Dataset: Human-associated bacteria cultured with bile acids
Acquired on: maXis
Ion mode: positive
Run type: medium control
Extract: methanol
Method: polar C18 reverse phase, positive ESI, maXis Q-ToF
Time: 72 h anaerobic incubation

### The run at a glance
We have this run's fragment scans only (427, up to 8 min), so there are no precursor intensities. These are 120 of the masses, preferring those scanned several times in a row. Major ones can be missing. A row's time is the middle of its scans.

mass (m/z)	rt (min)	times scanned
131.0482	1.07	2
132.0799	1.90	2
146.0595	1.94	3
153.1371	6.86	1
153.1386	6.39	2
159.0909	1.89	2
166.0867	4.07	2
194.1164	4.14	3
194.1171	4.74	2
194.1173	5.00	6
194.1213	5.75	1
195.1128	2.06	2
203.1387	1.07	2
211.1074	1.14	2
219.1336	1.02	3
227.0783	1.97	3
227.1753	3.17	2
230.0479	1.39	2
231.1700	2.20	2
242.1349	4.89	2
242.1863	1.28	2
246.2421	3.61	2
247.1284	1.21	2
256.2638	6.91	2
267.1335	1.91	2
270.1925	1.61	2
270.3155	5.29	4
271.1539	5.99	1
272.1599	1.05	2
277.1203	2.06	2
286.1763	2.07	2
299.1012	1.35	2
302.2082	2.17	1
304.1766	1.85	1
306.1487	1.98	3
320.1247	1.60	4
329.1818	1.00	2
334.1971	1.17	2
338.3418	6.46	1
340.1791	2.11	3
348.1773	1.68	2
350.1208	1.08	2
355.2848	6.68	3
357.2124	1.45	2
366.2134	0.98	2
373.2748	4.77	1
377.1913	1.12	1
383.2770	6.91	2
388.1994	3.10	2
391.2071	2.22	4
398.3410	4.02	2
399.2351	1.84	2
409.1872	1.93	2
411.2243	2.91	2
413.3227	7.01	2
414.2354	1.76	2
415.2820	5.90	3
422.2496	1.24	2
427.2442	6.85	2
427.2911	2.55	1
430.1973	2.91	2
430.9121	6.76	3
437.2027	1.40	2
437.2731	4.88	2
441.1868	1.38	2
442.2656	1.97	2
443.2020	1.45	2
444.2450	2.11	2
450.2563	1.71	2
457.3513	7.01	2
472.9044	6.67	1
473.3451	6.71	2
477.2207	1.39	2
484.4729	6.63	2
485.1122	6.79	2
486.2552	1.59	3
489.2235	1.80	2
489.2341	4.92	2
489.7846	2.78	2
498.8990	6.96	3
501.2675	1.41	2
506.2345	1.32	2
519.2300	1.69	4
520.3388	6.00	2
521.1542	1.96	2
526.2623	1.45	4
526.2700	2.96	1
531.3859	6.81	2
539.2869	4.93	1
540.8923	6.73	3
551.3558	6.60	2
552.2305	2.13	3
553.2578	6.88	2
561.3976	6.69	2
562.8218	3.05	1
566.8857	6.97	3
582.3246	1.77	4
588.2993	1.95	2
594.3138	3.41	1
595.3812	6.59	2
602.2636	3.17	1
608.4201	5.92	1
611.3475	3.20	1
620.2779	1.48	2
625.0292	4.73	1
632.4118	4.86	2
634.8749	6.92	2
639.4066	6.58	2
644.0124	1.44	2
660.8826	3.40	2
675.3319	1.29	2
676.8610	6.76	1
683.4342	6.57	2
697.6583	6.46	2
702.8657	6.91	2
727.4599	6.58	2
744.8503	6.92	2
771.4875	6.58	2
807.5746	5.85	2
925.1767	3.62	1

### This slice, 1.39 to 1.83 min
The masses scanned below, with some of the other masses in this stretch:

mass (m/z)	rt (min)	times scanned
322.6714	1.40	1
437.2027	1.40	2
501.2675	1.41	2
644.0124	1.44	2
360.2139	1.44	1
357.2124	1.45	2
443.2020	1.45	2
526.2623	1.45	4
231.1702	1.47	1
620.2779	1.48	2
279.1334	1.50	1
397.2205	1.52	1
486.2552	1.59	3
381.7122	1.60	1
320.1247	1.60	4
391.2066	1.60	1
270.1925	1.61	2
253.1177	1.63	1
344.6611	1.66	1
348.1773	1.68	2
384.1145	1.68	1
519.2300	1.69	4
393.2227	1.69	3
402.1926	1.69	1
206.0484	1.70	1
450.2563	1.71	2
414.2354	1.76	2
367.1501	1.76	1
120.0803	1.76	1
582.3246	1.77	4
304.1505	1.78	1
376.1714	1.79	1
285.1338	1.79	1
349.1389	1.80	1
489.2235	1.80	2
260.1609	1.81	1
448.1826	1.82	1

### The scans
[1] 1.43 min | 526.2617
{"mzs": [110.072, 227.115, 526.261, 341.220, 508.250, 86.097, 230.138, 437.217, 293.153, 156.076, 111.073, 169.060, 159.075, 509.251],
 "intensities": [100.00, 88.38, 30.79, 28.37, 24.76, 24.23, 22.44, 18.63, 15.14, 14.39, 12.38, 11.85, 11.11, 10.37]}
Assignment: C22H36N7O8+; most likely C22H35N7O8 as [M+H]+. No structure assigned. This scan alone may not settle the call. Confidence 0.89.
Fragment ions:
110.072 C5H8N3+
156.076 C6H10N3O2+
169.060 C7H9N2O3+
230.138 C11H20NO4+
508.250 C22H34N7O7+ (H2O lost)
526.261 C22H36N7O8+ precursor
Candidates for C22H35N7O8 [M+H]+, with the chance of each:
11% CCC(C)C(NC(=O)CNC(=O)C(N)CCC(=O)O)C(=O)NC(Cc1cnc[nH]1)C(=O)NC(C)C(=O)O (in silico)
6% CC(C)CC(NC(=O)CNC(=O)C(N)CCC(=O)O)C(=O)NC(Cc1cnc[nH]1)C(=O)NC(C)C(=O)O
83% something else

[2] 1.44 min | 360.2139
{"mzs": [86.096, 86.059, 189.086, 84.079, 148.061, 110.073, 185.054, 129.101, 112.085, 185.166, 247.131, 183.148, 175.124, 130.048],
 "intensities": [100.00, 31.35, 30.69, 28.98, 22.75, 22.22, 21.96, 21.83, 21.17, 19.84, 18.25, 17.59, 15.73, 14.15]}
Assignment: C16H30N3O6+; most likely C16H29N3O6 as [M+H]+. No structure assigned. Confidence 0.76.
Fragment ions:
86.096 C5H12N+
148.061 C5H10NO4+
183.148 C10H19N2O+
189.086 C7H13N2O4+
247.131 C13H17N3O2+•
Candidates for C16H29N3O6 [M+H]+, with the chance of each:
19% Ile-Val-Glu, CCC(C)C(N)C(=O)NC(C(=O)NC(CCC(=O)O)C(=O)O)C(C)C
15% Leu-Val-Glu, CC(C)CC(N)C(=O)NC(C(=O)NC(CCC(=O)O)C(=O)O)C(C)C
8% Val-Ile-Glu, CCC(C)C(NC(=O)C(N)C(C)C)C(=O)NC(CCC(=O)O)C(=O)O
7% N-(tert-butoxycarbonyl)-isoleucyl-glutamine, CCC(C)C(NC(=O)OC(C)(C)C)C(=O)NC(CCC(N)=O)C(=O)O
51% something else

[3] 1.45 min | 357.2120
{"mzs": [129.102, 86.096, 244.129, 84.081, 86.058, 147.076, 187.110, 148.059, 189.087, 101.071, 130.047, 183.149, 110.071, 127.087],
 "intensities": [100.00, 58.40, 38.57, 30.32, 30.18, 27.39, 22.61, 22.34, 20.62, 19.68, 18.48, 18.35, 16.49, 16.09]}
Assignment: [M+H]+ of C16H28N4O5; a weak lead is Ile-Pro-Gln, CCC(C)C(N)C(=O)N1CCCC1C(=O)NC(CCC(N)=O)C(=O)O or something close to it. This scan alone may not settle the call. Confidence 0.51.
Fragment ions:
84.081 C5H10N+
86.096 C5H12N+
101.071 C4H9N2O+
110.071 C5H8N3+
127.087 C6H11N2O+
129.102 C6H13N2O+
147.076 C5H11N2O3+
183.149 C10H19N2O+
187.110 C11H13N3+•
189.087 C7H13N2O4+
244.129 C10H18N3O4+
Candidates for C16H28N4O5 [M+H]+, with the chance of each:
31% Ile-Pro-Gln, CCC(C)C(N)C(=O)N1CCCC1C(=O)NC(CCC(N)=O)C(=O)O
16% Leu-Pro-Gln, CC(C)CC(N)C(=O)N1CCCC1C(=O)NC(CCC(N)=O)C(=O)O
53% something else

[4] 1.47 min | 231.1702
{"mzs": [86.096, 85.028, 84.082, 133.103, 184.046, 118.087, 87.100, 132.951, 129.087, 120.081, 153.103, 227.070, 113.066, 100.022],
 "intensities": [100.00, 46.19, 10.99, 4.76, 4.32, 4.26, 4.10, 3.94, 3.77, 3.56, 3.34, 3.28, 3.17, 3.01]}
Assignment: [M+H]+ of C11H22N2O3; a weak lead is ValylIsoleucine, CCC(C)C(NC(=O)C(N)C(C)C)C(=O)O or something close to it. Confidence 0.57.
Fragment ions:
85.028 C4H5O2+
86.096 C5H12N+
118.087 C5H12NO2+

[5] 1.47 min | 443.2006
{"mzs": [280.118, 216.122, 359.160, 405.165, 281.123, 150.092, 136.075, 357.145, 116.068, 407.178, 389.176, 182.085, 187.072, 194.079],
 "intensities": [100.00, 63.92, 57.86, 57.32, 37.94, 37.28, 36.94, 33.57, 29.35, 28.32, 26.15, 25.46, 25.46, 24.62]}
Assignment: Ion formula probably C20H31N2O9+. This scan alone may not settle the call. Confidence 0.69.
Fragment ions:
136.075 C8H10NO+
150.092 C9H12NO+
182.085 C12H10N2+•
187.072 C7H11N2O4+
216.122 C10H18NO4+
280.118 C14H18NO5+
357.145 C19H21N2O5+
359.160 C19H23N2O5+

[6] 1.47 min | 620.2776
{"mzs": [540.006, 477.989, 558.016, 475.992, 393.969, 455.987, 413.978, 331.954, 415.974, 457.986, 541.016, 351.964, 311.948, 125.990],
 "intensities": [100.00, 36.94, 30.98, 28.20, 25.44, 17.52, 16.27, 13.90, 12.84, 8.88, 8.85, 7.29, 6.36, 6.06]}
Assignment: Ion formula C25H42N5O13+; adduct and structure open. This scan alone may not settle the call. Much of the strong signal is not assigned to this ion.

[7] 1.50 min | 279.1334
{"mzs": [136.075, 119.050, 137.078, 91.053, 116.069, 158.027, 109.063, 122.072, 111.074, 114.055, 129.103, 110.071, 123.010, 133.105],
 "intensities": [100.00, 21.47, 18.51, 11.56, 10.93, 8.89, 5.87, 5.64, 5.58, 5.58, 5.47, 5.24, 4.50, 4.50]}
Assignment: C14H19N2O4+; most likely C14H18N2O4 as [M+H]+. No structure assigned. Confidence 0.90. Likely class: Carboxylic acids and derivatives. This scan alone may not settle the call.
Fragment ions:
114.055 C5H8NO2+
119.050 C8H7O+
136.075 C8H10NO+

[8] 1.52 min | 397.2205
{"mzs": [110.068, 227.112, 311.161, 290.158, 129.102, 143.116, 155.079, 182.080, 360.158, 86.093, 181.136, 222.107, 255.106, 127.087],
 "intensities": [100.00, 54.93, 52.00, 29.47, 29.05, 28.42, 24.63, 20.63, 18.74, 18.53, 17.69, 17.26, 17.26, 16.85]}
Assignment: Ion formula probably C17H29N6O5+. This scan alone may not settle the call. Confidence 0.70.
Fragment ions:
127.087 C6H11N2O+
129.102 C6H13N2O+
155.079 C5H9N5O+•
182.080 C7H10N4O2+•

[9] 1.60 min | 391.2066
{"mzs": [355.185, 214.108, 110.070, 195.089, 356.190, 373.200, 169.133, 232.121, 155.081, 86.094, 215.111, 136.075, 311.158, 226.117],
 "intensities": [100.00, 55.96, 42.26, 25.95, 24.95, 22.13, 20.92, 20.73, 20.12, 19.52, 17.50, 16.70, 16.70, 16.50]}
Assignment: Ion formula probably C17H31N2O8+. This scan alone may not settle the call. Confidence 0.73.
Fragment ions:
136.075 C8H10NO+
155.081 C7H11N2O2+
169.133 C9H17N2O+
195.089 C10H13NO3+•
214.108 C10H16NO4+
355.185 C17H27N2O6+ (2 H2O lost)

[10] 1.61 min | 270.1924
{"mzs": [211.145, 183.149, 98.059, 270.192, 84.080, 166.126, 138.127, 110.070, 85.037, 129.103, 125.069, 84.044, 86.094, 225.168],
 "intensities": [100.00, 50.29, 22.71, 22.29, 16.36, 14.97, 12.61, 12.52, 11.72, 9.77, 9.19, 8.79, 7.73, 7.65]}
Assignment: C12H24N5O2+; most likely C12H23N5O2 as [M+H]+. No structure assigned. Confidence 0.75. Likely class: Carboxylic acids and derivatives.
Fragment ions:
84.044 C4H6NO+
129.103 C6H13N2O+
138.127 C9H16N+
183.149 C10H19N2O+ (C2H5N3O lost)
211.145 C11H19N2O2+ (CH5N3 lost)
270.192 C12H24N5O2+ precursor
Candidates for C12H23N5O2 [M+H]+, with the chance of each:
38% cyclo(L-Leu-Arg), CC(C)CC1NC(=O)C(CCCNC(=N)N)NC1=O
6% CCC(C)C1NC(=O)C(CCCNC(=N)N)NC1=O (in silico)
56% something else

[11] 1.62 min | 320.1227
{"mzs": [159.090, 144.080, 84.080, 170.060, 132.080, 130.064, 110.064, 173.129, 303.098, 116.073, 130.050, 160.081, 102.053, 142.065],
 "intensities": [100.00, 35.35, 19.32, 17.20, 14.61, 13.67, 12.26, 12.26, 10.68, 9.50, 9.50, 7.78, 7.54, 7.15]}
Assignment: Ion formula probably C15H18N3O5+.

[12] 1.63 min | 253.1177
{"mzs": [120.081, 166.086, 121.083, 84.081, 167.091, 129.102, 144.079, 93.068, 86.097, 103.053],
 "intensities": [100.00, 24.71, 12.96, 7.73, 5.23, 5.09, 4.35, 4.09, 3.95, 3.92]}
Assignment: [M+H]+ of C12H16N2O4; a weak lead is Ser-phe, NC(CO)C(=O)NC(Cc1ccccc1)C(=O)O or something close to it. Confidence 0.65.
Fragment ions:
84.081 C5H10N+
120.081 C8H10N+
129.102 C6H13N2O+
166.086 C9H12NO2+ (C3H5NO2 lost)

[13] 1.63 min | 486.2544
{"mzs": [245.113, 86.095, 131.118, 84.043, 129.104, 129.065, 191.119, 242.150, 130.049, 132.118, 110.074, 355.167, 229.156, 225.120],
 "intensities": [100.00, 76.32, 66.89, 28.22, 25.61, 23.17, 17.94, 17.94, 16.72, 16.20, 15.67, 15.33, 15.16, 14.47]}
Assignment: Ion formula probably C21H36N5O8+. This scan alone may not settle the call. Confidence 0.70.
Fragment ions:
131.118 C6H15N2O+
225.120 C6H17N4O5+
229.156 C14H19N3+•
242.150 C11H20N3O3+
245.113 C10H17N2O5+
355.167 C20H23N2O4+

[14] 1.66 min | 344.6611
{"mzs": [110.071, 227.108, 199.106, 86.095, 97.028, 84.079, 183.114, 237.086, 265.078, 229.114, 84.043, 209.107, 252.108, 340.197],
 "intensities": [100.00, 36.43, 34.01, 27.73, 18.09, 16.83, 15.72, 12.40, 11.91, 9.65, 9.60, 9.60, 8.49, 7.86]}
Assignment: Small ions: 110.071 C5H8N3+. Often a marker: 110.071 (histidine immonium); isomers are possible. No confident formula. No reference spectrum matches.

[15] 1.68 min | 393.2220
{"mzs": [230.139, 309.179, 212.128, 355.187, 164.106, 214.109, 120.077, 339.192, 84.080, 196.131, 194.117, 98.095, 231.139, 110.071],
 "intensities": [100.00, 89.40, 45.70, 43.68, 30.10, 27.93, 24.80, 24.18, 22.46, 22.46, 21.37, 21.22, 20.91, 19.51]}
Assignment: C17H33N2O8+; most likely C17H32N2O8 as [M+H]+. No structure assigned. Confidence 0.87.
Fragment ions:
194.117 C11H16NO2+
212.128 C11H18NO3+
214.109 C13H14N2O+•
230.139 C11H20NO4+
339.192 C17H27N2O5+ (3 H2O lost)

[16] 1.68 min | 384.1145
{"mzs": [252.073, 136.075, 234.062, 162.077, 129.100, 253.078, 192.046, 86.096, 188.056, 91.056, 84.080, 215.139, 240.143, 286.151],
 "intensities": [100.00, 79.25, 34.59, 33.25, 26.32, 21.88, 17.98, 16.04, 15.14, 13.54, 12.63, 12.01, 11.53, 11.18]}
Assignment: Likely S-N6-succinyladenosine, O=C(O)CC(Nc1ncnc2c1ncn2C1OC(CO)C(O)C1O)C(=O)O (C14H17N5O8, [M+H]+). Confidence 0.79.
Fragment ions:
84.080 C5H10N+
86.096 C5H12N+
136.075 C8H10NO+
162.077 C7H8N5+
252.073 C9H10N5O4+
Candidates for C14H17N5O8 [M+H]+, with the chance of each:
79% S-N6-succinyladenosine, O=C(O)CC(Nc1ncnc2c1ncn2C1OC(CO)C(O)C1O)C(=O)O
3% Nc1nc2c(c(=O)[nH]1)n(CC=CC(=O)O)c(=O)n2C1OC(CO)C(O)C1O
18% something else

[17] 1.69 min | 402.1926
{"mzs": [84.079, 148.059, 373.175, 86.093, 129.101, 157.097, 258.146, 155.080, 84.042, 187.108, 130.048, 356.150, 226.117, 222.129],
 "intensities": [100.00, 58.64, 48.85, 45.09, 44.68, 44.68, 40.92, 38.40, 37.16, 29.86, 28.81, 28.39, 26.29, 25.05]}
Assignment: Mass differences fit C2H6O to 356.150, C6H12O6 to 222.129. No confident formula. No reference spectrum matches.

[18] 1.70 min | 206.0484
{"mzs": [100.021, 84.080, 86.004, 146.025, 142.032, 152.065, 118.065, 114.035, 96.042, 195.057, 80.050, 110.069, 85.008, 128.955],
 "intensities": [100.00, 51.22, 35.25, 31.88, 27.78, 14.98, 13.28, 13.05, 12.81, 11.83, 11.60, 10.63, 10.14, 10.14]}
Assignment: C7H12NO4S+; most likely C7H11NO4S as [M+H]+. No structure assigned.

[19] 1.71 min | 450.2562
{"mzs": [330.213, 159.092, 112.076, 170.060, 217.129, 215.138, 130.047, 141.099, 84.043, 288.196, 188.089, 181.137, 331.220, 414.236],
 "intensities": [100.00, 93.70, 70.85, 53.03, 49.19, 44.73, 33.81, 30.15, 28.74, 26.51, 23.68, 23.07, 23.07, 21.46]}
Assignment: Mass differences fit 2 H2O to 414.236. Small ions: 159.092 C10H11N2+, 112.076 C6H10NO+. Often a marker: 159.092 (tryptophan immonium); isomers are possible. No confident formula. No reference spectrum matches.

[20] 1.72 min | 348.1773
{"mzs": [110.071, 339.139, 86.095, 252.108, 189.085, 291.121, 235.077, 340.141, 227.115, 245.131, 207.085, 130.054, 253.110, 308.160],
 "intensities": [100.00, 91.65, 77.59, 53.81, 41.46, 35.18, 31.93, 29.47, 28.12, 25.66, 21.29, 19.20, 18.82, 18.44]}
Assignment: Ion formula probably C14H26N3O7+. This scan alone may not settle the call.

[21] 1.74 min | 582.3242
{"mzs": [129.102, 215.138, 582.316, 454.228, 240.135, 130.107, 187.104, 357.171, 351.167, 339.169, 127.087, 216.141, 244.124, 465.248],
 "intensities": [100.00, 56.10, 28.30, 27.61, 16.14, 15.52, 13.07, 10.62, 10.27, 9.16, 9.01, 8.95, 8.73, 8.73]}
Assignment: C26H44N7O8+; most likely C26H43N7O8 as [M+H]+. No structure assigned. Confidence 0.80.
Fragment ions:
127.087 C6H11N2O+
129.102 C6H13N2O+
215.138 C10H19N2O3+
240.135 C11H18N3O3+
351.167 C16H23N4O5+
454.228 C20H32N5O7+
Candidates for C26H43N7O8 [M+H]+, with the chance of each:
14% CC(C)C(NC(=O)C1CCCN1C(=O)C(CCCCN)NC(=O)C(CCC(N)=O)NC(=O)C1CCC(=O)N1)C(=O)O (in silico)
86% something else

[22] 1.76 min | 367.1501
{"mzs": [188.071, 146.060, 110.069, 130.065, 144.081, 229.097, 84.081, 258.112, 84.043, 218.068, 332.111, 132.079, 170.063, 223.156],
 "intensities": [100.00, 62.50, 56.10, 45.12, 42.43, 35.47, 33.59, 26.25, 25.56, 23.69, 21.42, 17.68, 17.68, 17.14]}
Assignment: [M+H]+ of C17H22N2O7; a weak lead is 1-beta-D-Glucopyranosyl-L-tryptophan, NC(Cc1cn(C2OC(CO)C(O)C(O)C2O)c2ccccc12)C(=O)O or something close to it. Confidence 0.65.
Fragment ions:
84.081 C5H10N+
130.065 C9H8N+
144.081 C10H10N+
146.060 C9H8NO+
188.071 C11H10NO2+
218.068 C11H10N2O3+•
223.156 C13H21NO2+•
229.097 C13H13N2O2+
258.112 C15H16NO3+
332.111 C17H18NO6+ (H2O + NH3 lost)
Candidates for C17H22N2O7 [M+H]+, with the chance of each:
15% 1-beta-D-Glucopyranosyl-L-tryptophan, NC(Cc1cn(C2OC(CO)C(O)C(O)C2O)c2ccccc12)C(=O)O
5% Tryptophan 2-C-mannoside, NC(Cc1c(C2OC(CO)C(O)C(O)C2O)[nH]c2ccccc12)C(=O)O
80% something else

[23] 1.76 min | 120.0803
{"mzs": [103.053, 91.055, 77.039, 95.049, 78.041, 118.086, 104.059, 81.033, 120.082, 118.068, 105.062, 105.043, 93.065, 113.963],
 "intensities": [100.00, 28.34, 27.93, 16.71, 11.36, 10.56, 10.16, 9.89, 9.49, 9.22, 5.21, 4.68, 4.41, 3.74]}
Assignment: Ion formula C8H10N+; adduct and structure open. This scan alone may not settle the call.

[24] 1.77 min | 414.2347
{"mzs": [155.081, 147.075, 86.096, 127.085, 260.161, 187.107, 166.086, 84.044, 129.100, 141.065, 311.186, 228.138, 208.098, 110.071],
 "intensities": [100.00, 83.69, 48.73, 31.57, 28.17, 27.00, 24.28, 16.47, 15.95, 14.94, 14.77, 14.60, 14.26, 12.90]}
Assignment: Ion formula probably C18H32N5O6+. Confidence 0.59.
Fragment ions:
84.044 C4H6NO+
86.096 C5H12N+
110.071 C5H8N3+
155.081 C7H11N2O2+
166.086 C9H12NO2+
187.107 C8H15N2O3+
208.098 C11H14NO3+
228.138 C15H18NO+
260.161 C11H22N3O4+
Candidates for C18H31N5O6 [M+H]+, with the chance of each:
21% CC(C)CC(NC(=O)CNC(=O)C1CCCN1)C(=O)NC(CCC(N)=O)C(=O)O
4% CC=C(NC(=O)C(C)N)C(=O)NC(C(=O)NC(CCC(=O)O)C(N)=O)C(C)CC (in silico)
75% something else

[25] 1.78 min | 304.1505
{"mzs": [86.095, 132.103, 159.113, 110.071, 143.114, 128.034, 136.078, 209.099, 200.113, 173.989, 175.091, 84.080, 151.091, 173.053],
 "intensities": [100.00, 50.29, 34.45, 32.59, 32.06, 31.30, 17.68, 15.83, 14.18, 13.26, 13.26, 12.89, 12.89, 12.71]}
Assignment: Ion formula C12H22N3O6+; adduct and structure open. This scan alone may not settle the call. Confidence 0.91.
Fragment ions:
86.095 C5H12N+
110.071 C5H8N3+
128.034 C5H6NO3+
132.103 C6H14NO2+
159.113 C7H15N2O2+
Candidates for C12H21N3O6 [M+H]+, with the chance of each:
10% Asp-Gly-Leu, CC(C)CC(NC(=O)CNC(=O)C(N)CC(=O)O)C(=O)O
8% Asp-Gly-Ile, CCC(C)C(NC(=O)CNC(=O)C(N)CC(=O)O)C(=O)O
4% Leu-Gly-Asp, CC(C)CC(N)C(=O)NCC(=O)NC(CC(=O)O)C(=O)O
4% Gly-Asp-Leu, CC(C)CC(NC(=O)C(CC(=O)O)NC(=O)CN)C(=O)O
3% CC(C)CC(NC(=O)C(N)CC(=O)NCC(=O)O)C(=O)O (in silico)
71% something else

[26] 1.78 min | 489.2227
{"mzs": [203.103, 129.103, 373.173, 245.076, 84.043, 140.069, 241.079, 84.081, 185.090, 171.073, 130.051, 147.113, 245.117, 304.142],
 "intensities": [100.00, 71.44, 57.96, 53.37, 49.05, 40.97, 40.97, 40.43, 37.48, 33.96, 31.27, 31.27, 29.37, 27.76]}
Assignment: Small ions: 147.113 C6H15N2O2+, 130.051 C5H8NO3+, 84.081 C5H10N+. Often a marker: 84.081 (lysine or pipecolate immonium); isomers are possible. No confident formula. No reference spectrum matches.

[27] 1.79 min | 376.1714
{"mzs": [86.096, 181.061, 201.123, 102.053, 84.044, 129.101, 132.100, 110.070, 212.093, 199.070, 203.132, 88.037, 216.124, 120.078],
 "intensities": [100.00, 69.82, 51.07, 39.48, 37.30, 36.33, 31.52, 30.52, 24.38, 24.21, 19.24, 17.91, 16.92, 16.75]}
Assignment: Ion formula probably C15H26N3O8+. Confidence 0.58.
Fragment ions:
84.044 C4H6NO+
86.096 C5H12N+
129.101 C6H13N2O+
181.061 C8H9N2O3+
201.123 C9H17N2O3+
212.093 C13H12N2O+•
216.124 C10H18NO4+
Candidates for C15H25N3O8 [M+H]+, with the chance of each:
14% Glu-Asp-Leu, CC(C)CC(NC(=O)C(CC(=O)O)NC(=O)C(N)CCC(=O)O)C(=O)O
9% Asp-Glu-Leu, CC(C)CC(NC(=O)C(CCC(=O)O)NC(=O)C(N)CC(=O)O)C(=O)O
9% Glu-Asp-Ile, CCC(C)C(NC(=O)C(CC(=O)O)NC(=O)C(N)CCC(=O)O)C(=O)O
8% Asp-Glu-Ile, CCC(C)C(NC(=O)C(CCC(=O)O)NC(=O)C(N)CC(=O)O)C(=O)O
60% something else

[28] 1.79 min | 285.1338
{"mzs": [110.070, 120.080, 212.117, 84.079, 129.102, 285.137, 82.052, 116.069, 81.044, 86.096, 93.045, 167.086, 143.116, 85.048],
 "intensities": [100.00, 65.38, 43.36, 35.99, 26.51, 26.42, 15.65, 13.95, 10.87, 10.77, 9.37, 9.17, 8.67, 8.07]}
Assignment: [M+H]+ of C15H16N4O2; a weak lead is CYCLO(-HIS-PHE), O=C1NC(Cc2cnc[nH]2)C(=O)NC1Cc1ccccc1 or something close to it. Confidence 0.59.
Fragment ions:
86.096 C5H12N+
93.045 C5H5N2+
110.070 C5H8N3+
120.080 C8H10N+
167.086 C13H11+
212.117 C13H14N3+ (C2H3NO2 lost)
285.137 C15H17N4O2+ precursor

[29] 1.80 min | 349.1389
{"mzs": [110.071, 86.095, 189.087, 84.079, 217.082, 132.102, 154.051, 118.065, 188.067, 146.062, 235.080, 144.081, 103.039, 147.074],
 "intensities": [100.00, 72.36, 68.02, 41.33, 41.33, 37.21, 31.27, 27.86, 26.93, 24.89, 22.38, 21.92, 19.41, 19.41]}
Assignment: Ion formula C17H21N2O6+; adduct and structure open. This scan alone may not settle the call.

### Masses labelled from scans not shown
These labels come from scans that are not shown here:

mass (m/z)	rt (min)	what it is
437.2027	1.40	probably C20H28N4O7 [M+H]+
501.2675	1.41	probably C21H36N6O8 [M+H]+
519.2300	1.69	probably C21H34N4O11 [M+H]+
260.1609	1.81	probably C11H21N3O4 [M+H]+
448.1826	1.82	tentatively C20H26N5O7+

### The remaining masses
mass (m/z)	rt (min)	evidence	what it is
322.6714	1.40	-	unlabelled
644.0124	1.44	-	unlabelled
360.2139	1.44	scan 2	probably C16H29N3O6 [M+H]+
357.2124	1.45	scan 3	tentatively Ile-Pro-Gln or an isomer, C16H28N4O5 [M+H]+
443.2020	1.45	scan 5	tentatively C20H31N2O9+
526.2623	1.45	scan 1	probably C22H35N7O8 [M+H]+
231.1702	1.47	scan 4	tentatively ValylIsoleucine or an isomer, C11H22N2O3 [M+H]+
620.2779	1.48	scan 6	probably C25H42N5O13+ (the spectrum may be mixed)
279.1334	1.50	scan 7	probably C14H18N2O4 [M+H]+
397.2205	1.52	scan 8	tentatively C17H29N6O5+
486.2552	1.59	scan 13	tentatively C21H36N5O8+
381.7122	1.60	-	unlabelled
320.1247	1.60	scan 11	tentatively C15H18N3O5+
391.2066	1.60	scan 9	tentatively C17H31N2O8+
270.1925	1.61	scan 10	probably C12H23N5O2 [M+H]+
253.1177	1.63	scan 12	tentatively Ser-phe or an isomer, C12H16N2O4 [M+H]+
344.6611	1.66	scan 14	unlabelled
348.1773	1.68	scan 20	tentatively C14H26N3O7+
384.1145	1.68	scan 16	likely S-N6-succinyladenosine, C14H17N5O8 [M+H]+
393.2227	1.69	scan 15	probably C17H32N2O8 [M+H]+
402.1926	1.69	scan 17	unlabelled
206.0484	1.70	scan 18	probably C7H11NO4S [M+H]+
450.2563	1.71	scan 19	unlabelled
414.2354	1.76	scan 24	tentatively C18H32N5O6+
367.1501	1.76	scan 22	tentatively 1-beta-D-Glucopyranosyl-L-tryptophan or an isomer, C17H22N2O7 [M+H]+
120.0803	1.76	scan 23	probably C8H10N+
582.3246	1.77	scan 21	probably C26H43N7O8 [M+H]+
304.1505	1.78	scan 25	probably C12H22N3O6+
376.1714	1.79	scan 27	tentatively C15H26N3O8+
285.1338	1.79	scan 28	tentatively CYCLO(-HIS-PHE) or an isomer, C15H16N4O2 [M+H]+
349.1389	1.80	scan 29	probably C17H21N2O6+
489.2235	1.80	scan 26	unlabelled